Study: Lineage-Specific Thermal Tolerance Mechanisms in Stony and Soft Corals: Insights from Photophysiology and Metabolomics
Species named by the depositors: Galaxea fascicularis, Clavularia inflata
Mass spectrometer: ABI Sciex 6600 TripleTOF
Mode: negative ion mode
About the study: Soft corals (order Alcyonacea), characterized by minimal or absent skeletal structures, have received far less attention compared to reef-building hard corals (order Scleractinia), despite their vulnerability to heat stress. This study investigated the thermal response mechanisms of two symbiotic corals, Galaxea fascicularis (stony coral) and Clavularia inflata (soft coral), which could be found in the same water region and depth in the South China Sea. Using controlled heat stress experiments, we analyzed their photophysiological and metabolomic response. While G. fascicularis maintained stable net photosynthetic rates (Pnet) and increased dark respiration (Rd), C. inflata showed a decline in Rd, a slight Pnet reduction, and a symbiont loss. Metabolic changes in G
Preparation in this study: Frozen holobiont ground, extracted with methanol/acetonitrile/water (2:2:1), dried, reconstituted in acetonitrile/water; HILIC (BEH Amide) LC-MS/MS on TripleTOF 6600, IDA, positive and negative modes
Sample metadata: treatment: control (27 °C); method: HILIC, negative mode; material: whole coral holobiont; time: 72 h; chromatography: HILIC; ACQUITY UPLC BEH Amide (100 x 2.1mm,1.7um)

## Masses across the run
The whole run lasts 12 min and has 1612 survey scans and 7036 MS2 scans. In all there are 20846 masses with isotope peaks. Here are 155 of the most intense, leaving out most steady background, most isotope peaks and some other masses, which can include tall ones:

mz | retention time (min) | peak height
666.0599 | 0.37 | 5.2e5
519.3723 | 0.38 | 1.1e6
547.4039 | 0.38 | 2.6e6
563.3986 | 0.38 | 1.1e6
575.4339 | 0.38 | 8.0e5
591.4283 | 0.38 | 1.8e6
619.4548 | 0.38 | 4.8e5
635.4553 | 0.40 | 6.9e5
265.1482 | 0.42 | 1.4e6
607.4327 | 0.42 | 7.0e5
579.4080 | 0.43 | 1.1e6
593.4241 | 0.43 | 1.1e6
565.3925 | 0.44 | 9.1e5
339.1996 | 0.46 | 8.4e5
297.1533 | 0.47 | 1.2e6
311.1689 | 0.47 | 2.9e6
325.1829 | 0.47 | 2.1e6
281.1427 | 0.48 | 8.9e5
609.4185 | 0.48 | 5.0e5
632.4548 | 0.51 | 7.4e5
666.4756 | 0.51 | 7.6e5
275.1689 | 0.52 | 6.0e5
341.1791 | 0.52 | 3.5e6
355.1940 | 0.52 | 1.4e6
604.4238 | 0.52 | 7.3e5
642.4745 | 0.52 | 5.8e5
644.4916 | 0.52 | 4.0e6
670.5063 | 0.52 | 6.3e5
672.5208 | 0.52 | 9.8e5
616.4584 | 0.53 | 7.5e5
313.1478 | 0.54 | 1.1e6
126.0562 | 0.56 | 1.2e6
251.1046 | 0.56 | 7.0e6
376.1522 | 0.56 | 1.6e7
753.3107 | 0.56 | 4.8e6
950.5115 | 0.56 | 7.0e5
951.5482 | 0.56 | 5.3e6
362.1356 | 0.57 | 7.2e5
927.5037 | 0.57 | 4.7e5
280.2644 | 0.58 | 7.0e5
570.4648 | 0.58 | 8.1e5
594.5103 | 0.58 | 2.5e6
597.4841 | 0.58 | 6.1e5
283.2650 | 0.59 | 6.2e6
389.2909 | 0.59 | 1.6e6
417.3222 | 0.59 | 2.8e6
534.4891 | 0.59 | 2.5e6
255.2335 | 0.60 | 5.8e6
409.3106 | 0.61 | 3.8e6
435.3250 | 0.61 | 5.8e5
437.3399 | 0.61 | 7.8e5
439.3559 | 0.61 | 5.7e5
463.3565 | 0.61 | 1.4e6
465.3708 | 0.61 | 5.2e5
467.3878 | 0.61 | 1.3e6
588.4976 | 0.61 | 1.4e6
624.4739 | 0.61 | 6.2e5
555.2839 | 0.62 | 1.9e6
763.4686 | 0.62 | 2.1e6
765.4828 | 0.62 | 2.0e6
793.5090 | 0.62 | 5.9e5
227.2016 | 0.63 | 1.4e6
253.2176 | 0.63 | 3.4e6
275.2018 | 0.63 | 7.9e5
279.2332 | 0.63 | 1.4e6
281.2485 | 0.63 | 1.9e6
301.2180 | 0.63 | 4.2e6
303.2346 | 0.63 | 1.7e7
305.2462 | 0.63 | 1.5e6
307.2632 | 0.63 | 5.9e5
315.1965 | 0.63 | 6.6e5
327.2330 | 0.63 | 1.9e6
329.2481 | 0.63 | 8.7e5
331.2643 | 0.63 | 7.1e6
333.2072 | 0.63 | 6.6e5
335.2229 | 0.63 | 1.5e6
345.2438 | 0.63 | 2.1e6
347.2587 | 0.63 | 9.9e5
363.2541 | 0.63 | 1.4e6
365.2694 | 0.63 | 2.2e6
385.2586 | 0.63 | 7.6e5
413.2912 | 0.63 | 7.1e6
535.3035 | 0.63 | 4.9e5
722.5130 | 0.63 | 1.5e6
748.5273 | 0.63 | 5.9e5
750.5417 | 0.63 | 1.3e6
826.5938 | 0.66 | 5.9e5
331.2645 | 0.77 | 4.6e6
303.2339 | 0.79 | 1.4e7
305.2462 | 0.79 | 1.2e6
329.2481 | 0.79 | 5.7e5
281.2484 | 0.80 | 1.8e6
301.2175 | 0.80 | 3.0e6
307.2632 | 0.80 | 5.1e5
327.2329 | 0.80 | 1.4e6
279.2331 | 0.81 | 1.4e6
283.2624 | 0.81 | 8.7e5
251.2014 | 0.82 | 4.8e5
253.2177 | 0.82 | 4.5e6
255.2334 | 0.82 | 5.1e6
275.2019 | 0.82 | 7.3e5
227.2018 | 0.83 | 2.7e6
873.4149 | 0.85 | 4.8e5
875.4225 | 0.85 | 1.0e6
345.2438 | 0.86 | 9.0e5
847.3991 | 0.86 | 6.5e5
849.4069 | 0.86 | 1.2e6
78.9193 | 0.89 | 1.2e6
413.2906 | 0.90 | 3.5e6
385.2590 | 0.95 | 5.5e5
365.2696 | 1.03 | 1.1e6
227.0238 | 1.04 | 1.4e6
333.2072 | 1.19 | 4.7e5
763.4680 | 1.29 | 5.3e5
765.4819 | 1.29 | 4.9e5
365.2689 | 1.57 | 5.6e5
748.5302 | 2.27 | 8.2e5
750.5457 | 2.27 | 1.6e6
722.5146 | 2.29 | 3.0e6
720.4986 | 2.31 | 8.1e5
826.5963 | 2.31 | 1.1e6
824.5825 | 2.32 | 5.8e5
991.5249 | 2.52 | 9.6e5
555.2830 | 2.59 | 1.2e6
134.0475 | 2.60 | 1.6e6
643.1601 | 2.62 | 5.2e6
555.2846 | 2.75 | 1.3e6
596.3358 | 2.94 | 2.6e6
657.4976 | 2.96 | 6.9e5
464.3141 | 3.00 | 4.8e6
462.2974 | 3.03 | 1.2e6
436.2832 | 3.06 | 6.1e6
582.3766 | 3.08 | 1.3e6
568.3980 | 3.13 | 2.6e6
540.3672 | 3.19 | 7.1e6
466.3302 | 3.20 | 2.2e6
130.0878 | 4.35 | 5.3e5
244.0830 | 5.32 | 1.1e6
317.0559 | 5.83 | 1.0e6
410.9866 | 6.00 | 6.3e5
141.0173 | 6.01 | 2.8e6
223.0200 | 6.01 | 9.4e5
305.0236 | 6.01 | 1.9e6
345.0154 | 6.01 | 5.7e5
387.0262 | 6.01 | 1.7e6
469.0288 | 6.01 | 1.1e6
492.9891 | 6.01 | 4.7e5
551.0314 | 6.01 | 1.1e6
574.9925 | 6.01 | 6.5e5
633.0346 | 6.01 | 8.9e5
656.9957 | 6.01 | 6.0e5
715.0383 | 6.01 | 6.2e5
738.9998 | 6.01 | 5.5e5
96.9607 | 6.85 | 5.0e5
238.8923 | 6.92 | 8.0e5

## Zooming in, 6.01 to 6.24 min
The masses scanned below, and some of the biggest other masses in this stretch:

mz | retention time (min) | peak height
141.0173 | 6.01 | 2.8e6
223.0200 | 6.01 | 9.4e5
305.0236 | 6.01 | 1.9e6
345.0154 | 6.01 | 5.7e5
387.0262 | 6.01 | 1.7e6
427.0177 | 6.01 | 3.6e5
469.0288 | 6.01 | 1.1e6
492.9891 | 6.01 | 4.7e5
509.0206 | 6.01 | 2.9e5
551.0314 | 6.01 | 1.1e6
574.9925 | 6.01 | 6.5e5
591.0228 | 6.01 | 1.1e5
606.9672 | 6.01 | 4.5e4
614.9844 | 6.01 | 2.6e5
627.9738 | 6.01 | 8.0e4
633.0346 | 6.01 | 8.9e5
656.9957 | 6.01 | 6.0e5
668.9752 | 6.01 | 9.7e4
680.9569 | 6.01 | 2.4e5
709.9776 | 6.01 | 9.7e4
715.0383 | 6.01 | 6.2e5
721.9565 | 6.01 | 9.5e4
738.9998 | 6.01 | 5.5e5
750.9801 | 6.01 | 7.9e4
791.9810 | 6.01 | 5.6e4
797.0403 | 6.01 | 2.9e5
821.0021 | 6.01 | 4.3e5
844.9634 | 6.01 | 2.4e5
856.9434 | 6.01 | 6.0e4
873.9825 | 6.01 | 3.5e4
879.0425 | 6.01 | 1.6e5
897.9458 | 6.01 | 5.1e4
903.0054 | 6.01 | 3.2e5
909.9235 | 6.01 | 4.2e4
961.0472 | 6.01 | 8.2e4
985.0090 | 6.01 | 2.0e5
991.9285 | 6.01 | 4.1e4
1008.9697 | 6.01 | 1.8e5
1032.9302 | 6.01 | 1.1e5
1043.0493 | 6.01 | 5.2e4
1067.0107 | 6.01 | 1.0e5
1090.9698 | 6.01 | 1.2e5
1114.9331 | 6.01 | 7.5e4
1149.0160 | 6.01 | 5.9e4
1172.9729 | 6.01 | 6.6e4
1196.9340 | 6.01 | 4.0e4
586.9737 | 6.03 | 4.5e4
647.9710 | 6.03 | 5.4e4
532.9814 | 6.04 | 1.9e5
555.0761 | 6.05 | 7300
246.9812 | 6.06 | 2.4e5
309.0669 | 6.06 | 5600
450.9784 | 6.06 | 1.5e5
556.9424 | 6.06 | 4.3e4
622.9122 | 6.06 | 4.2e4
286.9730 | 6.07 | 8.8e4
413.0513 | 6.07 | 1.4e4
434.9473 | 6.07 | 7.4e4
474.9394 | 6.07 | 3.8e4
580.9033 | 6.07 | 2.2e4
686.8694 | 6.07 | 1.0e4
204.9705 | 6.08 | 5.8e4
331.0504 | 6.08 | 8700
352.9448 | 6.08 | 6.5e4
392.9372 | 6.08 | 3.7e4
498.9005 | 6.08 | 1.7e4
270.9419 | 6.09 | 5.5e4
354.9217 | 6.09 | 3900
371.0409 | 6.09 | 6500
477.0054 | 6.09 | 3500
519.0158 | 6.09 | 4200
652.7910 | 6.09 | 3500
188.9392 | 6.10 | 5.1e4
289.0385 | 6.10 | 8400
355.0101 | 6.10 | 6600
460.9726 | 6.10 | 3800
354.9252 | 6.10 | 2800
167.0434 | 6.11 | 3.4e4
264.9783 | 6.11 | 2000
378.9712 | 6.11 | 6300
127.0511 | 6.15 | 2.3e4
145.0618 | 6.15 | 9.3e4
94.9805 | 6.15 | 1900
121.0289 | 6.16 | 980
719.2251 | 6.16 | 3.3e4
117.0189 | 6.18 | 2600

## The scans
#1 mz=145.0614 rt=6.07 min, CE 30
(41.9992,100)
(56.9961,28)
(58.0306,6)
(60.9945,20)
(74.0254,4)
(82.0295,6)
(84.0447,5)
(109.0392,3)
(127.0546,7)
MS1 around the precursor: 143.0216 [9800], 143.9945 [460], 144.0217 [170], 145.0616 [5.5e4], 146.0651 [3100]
C5H10N2O3, [M-H]-: Glutamine or an isomer (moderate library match). NC(=O)CCC(N)C(=O)O. (Organic acids and derivatives > Carboxylic acids and derivatives).
Assigned peaks: 41.9992 CNO- | 58.0306 C2H4NO- | 74.0254 C2H4NO2- | 84.0447 C4H6NO-

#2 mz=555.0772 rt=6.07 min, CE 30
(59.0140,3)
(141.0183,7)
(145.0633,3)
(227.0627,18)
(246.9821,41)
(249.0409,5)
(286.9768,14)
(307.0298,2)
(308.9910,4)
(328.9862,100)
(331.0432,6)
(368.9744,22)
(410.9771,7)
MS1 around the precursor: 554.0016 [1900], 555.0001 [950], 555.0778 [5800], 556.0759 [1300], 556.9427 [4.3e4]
Likely inorganic or metal-containing ion. Confidence 0.80.

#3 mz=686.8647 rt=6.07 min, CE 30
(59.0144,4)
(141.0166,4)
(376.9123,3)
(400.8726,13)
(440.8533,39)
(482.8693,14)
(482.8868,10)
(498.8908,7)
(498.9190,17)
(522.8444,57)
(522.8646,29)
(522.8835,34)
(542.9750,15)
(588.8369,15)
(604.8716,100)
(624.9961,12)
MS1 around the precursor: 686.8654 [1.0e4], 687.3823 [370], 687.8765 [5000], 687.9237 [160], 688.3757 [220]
Likely inorganic or metal-containing ion. This scan alone may not settle the call. Confidence 0.78.

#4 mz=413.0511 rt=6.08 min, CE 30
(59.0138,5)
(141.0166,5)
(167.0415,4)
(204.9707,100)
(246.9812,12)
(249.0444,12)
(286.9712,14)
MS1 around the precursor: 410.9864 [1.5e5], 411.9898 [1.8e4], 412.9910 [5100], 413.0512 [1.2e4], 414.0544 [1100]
Likely inorganic or metal-containing ion. Confidence 0.80.

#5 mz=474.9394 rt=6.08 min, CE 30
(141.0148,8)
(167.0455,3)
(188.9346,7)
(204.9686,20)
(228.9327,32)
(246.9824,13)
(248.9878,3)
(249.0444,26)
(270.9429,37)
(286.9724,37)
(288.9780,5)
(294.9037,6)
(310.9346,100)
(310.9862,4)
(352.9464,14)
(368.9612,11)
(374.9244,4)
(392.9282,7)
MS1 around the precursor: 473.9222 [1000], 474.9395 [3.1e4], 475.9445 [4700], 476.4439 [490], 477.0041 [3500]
Likely inorganic or metal-containing ion. Confidence 0.80.

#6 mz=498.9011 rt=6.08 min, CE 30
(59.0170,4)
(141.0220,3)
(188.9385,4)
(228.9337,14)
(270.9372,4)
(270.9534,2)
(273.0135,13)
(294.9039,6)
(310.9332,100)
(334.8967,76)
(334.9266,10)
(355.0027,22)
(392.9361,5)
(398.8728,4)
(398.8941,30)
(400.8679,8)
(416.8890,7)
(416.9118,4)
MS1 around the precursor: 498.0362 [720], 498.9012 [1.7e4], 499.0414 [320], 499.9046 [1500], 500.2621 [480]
Likely inorganic or metal-containing ion. Confidence 0.80.

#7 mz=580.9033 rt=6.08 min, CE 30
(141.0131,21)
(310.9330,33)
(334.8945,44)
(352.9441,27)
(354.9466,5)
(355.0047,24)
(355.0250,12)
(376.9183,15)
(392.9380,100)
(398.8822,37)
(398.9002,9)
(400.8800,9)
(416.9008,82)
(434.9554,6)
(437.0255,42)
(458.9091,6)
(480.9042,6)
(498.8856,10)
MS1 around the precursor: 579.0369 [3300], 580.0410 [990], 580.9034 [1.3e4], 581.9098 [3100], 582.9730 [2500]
Likely inorganic or metal-containing ion. Confidence 0.80.

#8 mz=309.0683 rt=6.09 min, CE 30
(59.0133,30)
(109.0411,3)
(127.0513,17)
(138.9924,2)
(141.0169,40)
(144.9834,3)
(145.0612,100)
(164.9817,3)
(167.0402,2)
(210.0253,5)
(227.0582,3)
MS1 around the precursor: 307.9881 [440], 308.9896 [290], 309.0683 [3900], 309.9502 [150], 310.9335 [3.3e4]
Low-mass fragments fit 145.0612 C5H9N2O3-, 127.0513 C5H7N2O2-, 59.0133 C2H3O2-.

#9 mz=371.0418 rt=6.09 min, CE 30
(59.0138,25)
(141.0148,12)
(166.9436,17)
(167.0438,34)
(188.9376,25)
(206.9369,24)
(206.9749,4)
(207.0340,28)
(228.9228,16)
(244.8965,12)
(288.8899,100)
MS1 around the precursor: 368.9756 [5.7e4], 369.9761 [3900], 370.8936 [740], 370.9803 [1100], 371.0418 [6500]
Likely inorganic or metal-containing ion. Confidence 0.80.

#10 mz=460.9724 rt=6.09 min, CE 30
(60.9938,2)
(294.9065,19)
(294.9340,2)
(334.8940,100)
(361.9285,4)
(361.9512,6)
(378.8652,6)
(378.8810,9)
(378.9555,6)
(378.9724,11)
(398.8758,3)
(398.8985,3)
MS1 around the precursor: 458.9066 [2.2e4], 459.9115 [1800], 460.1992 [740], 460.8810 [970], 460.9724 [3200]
Likely inorganic or metal-containing ion. Confidence 0.80.

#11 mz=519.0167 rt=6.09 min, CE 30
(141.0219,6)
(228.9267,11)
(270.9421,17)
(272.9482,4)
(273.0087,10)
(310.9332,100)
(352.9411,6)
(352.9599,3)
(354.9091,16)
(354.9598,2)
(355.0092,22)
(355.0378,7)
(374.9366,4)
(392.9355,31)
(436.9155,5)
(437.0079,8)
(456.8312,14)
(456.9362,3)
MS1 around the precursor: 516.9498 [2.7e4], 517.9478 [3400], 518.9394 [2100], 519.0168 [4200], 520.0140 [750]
Likely inorganic or metal-containing ion. Confidence 0.80.

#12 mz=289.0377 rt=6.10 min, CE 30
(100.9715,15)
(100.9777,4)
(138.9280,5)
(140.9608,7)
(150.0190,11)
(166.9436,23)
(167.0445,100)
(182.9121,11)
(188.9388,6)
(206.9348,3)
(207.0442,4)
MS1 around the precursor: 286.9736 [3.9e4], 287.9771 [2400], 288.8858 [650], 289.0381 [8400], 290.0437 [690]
Likely inorganic or metal-containing ion. This scan alone may not settle the call. Confidence 0.78.

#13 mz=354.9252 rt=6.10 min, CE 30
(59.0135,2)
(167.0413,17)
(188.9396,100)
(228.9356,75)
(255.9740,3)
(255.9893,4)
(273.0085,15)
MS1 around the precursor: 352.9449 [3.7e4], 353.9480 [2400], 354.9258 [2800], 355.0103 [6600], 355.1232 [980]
Likely inorganic or metal-containing ion. Confidence 0.80. The spectrum may be mixed.

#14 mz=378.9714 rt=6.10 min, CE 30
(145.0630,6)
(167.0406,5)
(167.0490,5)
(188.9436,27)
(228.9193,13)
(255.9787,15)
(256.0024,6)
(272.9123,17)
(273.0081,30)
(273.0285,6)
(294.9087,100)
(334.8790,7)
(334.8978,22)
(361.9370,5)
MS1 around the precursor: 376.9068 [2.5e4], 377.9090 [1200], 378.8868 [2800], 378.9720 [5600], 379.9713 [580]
Likely inorganic or metal-containing ion. Confidence 0.80.

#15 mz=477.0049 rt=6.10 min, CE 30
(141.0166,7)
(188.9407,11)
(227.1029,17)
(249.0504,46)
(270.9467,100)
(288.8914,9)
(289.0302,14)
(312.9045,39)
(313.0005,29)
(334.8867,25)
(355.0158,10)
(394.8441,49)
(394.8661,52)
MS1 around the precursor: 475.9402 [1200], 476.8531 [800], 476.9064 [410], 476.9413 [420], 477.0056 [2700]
Likely inorganic or metal-containing ion. This scan alone may not settle the call. Confidence 0.77.

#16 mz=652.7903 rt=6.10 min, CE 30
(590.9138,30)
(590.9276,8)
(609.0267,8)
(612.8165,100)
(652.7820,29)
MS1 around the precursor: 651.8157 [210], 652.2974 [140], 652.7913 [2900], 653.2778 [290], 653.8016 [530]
Likely inorganic or metal-containing ion. This scan alone may not settle the call. Confidence 0.78.

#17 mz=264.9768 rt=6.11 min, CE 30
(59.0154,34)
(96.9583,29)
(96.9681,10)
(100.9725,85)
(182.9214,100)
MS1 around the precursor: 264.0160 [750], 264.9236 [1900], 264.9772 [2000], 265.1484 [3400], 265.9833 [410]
Likely inorganic or metal-containing ion. Confidence 0.80. The spectrum may be mixed.

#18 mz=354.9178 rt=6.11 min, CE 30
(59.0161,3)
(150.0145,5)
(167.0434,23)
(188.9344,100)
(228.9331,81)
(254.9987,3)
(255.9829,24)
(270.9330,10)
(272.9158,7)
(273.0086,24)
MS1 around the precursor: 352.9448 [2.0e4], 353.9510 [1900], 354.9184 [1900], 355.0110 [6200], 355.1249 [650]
Likely inorganic or metal-containing ion. Confidence 0.80. The spectrum may be mixed.

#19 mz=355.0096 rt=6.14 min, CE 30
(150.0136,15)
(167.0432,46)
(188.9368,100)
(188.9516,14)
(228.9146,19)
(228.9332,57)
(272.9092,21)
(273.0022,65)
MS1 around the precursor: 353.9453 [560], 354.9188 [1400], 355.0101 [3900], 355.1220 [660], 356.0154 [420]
Likely inorganic or metal-containing ion. Confidence 0.80.

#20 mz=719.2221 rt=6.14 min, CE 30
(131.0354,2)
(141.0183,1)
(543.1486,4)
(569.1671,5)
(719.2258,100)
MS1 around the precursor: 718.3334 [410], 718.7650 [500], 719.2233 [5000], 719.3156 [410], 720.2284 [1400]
Ion formula probably C27H43O22-. This scan alone may not settle the call.

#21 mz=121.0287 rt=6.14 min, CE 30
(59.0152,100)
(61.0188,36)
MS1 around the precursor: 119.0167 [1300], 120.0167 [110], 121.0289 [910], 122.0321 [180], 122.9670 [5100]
Ion formula probably C7H5O2-. This scan alone may not settle the call.

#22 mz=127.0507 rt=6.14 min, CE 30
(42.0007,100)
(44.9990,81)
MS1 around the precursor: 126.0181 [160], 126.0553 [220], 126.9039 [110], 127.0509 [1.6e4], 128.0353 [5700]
Elutes with scan 1, and the two masses fit one molecule, C5H10N2O3, as [M-H]- there and [M-H-H2O]- here. So this ion is probably C5H7N2O2-.

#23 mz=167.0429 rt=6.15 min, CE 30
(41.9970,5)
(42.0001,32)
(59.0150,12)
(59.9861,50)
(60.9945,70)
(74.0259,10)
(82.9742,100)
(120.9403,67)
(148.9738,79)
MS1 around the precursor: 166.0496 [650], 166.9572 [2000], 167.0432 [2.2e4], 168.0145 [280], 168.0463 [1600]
Elutes with scan 1, and together they fit one molecule, C5H10N2O3, as [M-H]- there and [M+Na-2H]- here. That would make the ion C5H8N2NaO3-.

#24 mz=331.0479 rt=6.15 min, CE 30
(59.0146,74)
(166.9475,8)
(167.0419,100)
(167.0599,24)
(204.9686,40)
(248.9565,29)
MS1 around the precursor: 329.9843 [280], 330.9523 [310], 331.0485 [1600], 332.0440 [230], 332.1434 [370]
Low-mass fragments fit 59.0146 C2H3O2-. Tentative formulas, best first: C7H16N4O7PS- 0.23.

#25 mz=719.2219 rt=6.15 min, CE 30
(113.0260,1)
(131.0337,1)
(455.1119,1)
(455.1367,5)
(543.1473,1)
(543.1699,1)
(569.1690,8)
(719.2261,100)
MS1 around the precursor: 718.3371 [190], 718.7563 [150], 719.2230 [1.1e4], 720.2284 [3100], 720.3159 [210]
Ion formula probably C27H43O22-. This scan alone may not settle the call. Confidence 0.78.
Assigned peaks: 543.1699 C24H31O14- | 569.1690 C22H33O17- | 719.2261 C27H43O22- (precursor)
Structure candidates for C27H44O22 [M-H]-, most likely first: CC(C)C1OC(COC2OC(CO)C(O)C(OC3OC(C(=O)O)C(O)C(O)C3O)C2O)C(O)C(OC2OC(C(=O)O)C(O)C(O)C2O)C1O, p=12% | something else, p=88%

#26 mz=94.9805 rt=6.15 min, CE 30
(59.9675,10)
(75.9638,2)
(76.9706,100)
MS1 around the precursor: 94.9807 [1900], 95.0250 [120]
Ion formula CH3O3S-; adduct and structure open. This scan alone may not settle the call. Confidence 0.98.
Assigned peaks: 76.9706 CHO2S-
Structure candidates for CH4O3S [M-H]-, most likely first: Methanesulfonic acid, CS(=O)(=O)O, p=11% | hydroxymethanesulfinic acid, O=S(O)CO, p=3% | sulfanylmethanetriol, OC(O)(O)S, p=3% | something else, p=83%

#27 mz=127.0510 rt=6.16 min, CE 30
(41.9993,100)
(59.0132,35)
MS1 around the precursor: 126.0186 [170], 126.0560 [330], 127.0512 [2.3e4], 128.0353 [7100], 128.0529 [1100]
Comes out with scan 1, and together they fit one molecule, C5H10N2O3, as [M-H]- there and [M-H-H2O]- here. The ion is then C5H7N2O2-.
Assigned peaks: 41.9993 CNO- | 59.0132 C2H3O2-
Structure candidates for C5H8N2O2 [M-H]-, most likely first: 5,6-dihydro thymine, CC1CNC(=O)NC1=O, p=15% | something else, p=85%

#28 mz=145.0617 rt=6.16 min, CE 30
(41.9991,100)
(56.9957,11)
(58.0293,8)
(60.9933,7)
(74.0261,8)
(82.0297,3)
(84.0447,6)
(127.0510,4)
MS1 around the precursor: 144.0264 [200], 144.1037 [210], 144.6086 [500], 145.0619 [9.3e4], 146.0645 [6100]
[M-H]-, C5H10N2O3, NC(=O)CCC(N)C(=O)O, Glutamine [level 2]. (Organic acids and derivatives / Carboxylic acids and derivatives).
Assigned peaks: 41.9991 CNO- cyanate | 58.0293 C2H4NO- | 84.0447 C4H6NO- | 127.0510 C5H7N2O2-

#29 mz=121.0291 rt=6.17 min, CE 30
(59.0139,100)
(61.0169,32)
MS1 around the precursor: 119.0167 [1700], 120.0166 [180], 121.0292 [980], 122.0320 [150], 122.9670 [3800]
Ion C7H5O2-, likely [M-H]- of C7H6O2; structure open.

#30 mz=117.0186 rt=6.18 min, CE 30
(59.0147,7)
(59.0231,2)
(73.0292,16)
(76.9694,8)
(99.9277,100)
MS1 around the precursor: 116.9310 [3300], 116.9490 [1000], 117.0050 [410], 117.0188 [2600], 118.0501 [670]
Ion formula C4H5O4-; adduct and structure open. Much of the strong signal is not assigned to this ion. The spectrum may be mixed.

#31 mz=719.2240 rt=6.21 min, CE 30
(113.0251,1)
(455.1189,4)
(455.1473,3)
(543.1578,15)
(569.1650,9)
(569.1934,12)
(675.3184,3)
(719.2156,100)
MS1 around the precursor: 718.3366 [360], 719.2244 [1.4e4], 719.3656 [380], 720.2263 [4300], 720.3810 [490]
Tentative formulas, best first: C38H40O12P- 0.31.

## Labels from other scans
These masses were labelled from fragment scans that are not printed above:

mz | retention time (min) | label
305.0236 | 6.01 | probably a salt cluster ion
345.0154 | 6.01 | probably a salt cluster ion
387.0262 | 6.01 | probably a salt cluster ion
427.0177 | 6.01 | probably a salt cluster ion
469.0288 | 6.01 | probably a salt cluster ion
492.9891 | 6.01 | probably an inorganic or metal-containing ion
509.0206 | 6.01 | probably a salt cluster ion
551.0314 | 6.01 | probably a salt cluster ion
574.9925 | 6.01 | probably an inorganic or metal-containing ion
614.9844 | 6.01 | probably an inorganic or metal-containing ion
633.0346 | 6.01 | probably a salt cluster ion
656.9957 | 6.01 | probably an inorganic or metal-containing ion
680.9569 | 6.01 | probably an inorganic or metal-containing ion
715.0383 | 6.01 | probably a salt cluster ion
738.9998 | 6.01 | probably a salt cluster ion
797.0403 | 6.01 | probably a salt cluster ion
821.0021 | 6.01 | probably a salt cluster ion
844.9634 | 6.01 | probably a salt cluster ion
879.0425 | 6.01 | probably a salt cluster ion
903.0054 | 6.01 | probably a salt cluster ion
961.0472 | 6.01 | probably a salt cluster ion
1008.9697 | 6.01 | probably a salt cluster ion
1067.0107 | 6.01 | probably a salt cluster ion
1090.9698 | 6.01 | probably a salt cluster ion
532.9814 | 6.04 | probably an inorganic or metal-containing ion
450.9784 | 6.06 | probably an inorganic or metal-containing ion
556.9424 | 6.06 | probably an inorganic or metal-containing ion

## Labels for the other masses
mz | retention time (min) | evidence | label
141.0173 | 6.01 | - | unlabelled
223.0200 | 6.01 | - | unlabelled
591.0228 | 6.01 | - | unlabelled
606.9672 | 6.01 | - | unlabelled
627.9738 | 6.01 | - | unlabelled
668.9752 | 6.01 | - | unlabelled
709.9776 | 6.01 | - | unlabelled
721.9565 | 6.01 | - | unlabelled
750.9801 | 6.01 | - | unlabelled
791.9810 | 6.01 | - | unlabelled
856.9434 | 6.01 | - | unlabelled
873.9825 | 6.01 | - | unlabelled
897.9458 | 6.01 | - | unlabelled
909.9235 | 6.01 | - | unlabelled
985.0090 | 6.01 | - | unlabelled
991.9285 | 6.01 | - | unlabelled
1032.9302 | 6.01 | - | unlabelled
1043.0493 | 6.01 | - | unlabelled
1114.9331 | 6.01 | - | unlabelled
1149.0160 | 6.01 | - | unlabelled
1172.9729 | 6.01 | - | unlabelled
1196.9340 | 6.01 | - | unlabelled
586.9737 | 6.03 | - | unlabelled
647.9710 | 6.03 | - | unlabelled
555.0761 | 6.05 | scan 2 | probably an inorganic or metal-containing ion
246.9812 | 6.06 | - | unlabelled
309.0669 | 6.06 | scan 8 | unlabelled
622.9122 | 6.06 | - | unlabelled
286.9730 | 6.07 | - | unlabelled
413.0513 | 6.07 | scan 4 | probably an inorganic or metal-containing ion
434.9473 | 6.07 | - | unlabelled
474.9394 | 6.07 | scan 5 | probably an inorganic or metal-containing ion
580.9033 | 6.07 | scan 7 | probably an inorganic or metal-containing ion
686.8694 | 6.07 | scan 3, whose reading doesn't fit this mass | unlabelled
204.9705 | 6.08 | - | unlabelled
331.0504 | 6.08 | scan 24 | unlabelled
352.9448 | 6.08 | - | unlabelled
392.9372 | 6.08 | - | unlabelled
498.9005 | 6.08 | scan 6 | probably an inorganic or metal-containing ion
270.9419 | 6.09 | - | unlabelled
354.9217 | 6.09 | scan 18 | probably an inorganic or metal-containing ion
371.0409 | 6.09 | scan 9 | probably an inorganic or metal-containing ion
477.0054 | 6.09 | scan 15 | probably an inorganic or metal-containing ion
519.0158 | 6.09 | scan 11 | probably an inorganic or metal-containing ion
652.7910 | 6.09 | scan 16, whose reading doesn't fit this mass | unlabelled
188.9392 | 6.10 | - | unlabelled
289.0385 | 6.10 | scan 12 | probably an inorganic or metal-containing ion
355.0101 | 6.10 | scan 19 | probably an inorganic or metal-containing ion
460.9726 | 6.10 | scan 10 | probably an inorganic or metal-containing ion
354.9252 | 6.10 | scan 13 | probably an inorganic or metal-containing ion
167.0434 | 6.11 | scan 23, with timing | probably [M+Na-2H]- of the molecule that gives 145.0618 (putatively Glutamine)
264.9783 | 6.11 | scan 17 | probably an inorganic or metal-containing ion
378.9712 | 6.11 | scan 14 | probably an inorganic or metal-containing ion
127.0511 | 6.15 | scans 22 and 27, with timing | probably [M-H-H2O]- of the molecule that gives 145.0618 (putatively Glutamine)
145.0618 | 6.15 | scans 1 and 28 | putatively Glutamine, C5H10N2O3 [M-H]-
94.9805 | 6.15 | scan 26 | probably CH3O3S-
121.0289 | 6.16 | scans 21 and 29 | probably C7H6O2 [M-H]-
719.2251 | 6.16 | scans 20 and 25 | tentatively C27H43O22-
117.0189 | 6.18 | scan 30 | probably C4H5O4- (the spectrum may be mixed)

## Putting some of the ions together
- At 6.15 min, 3 masses probably come from one molecule, putatively Glutamine (C5H10N2O3): 145.0618 [M-H]-, 167.0434 [M+Na-2H]- and 127.0511 [M-H-H2O]-.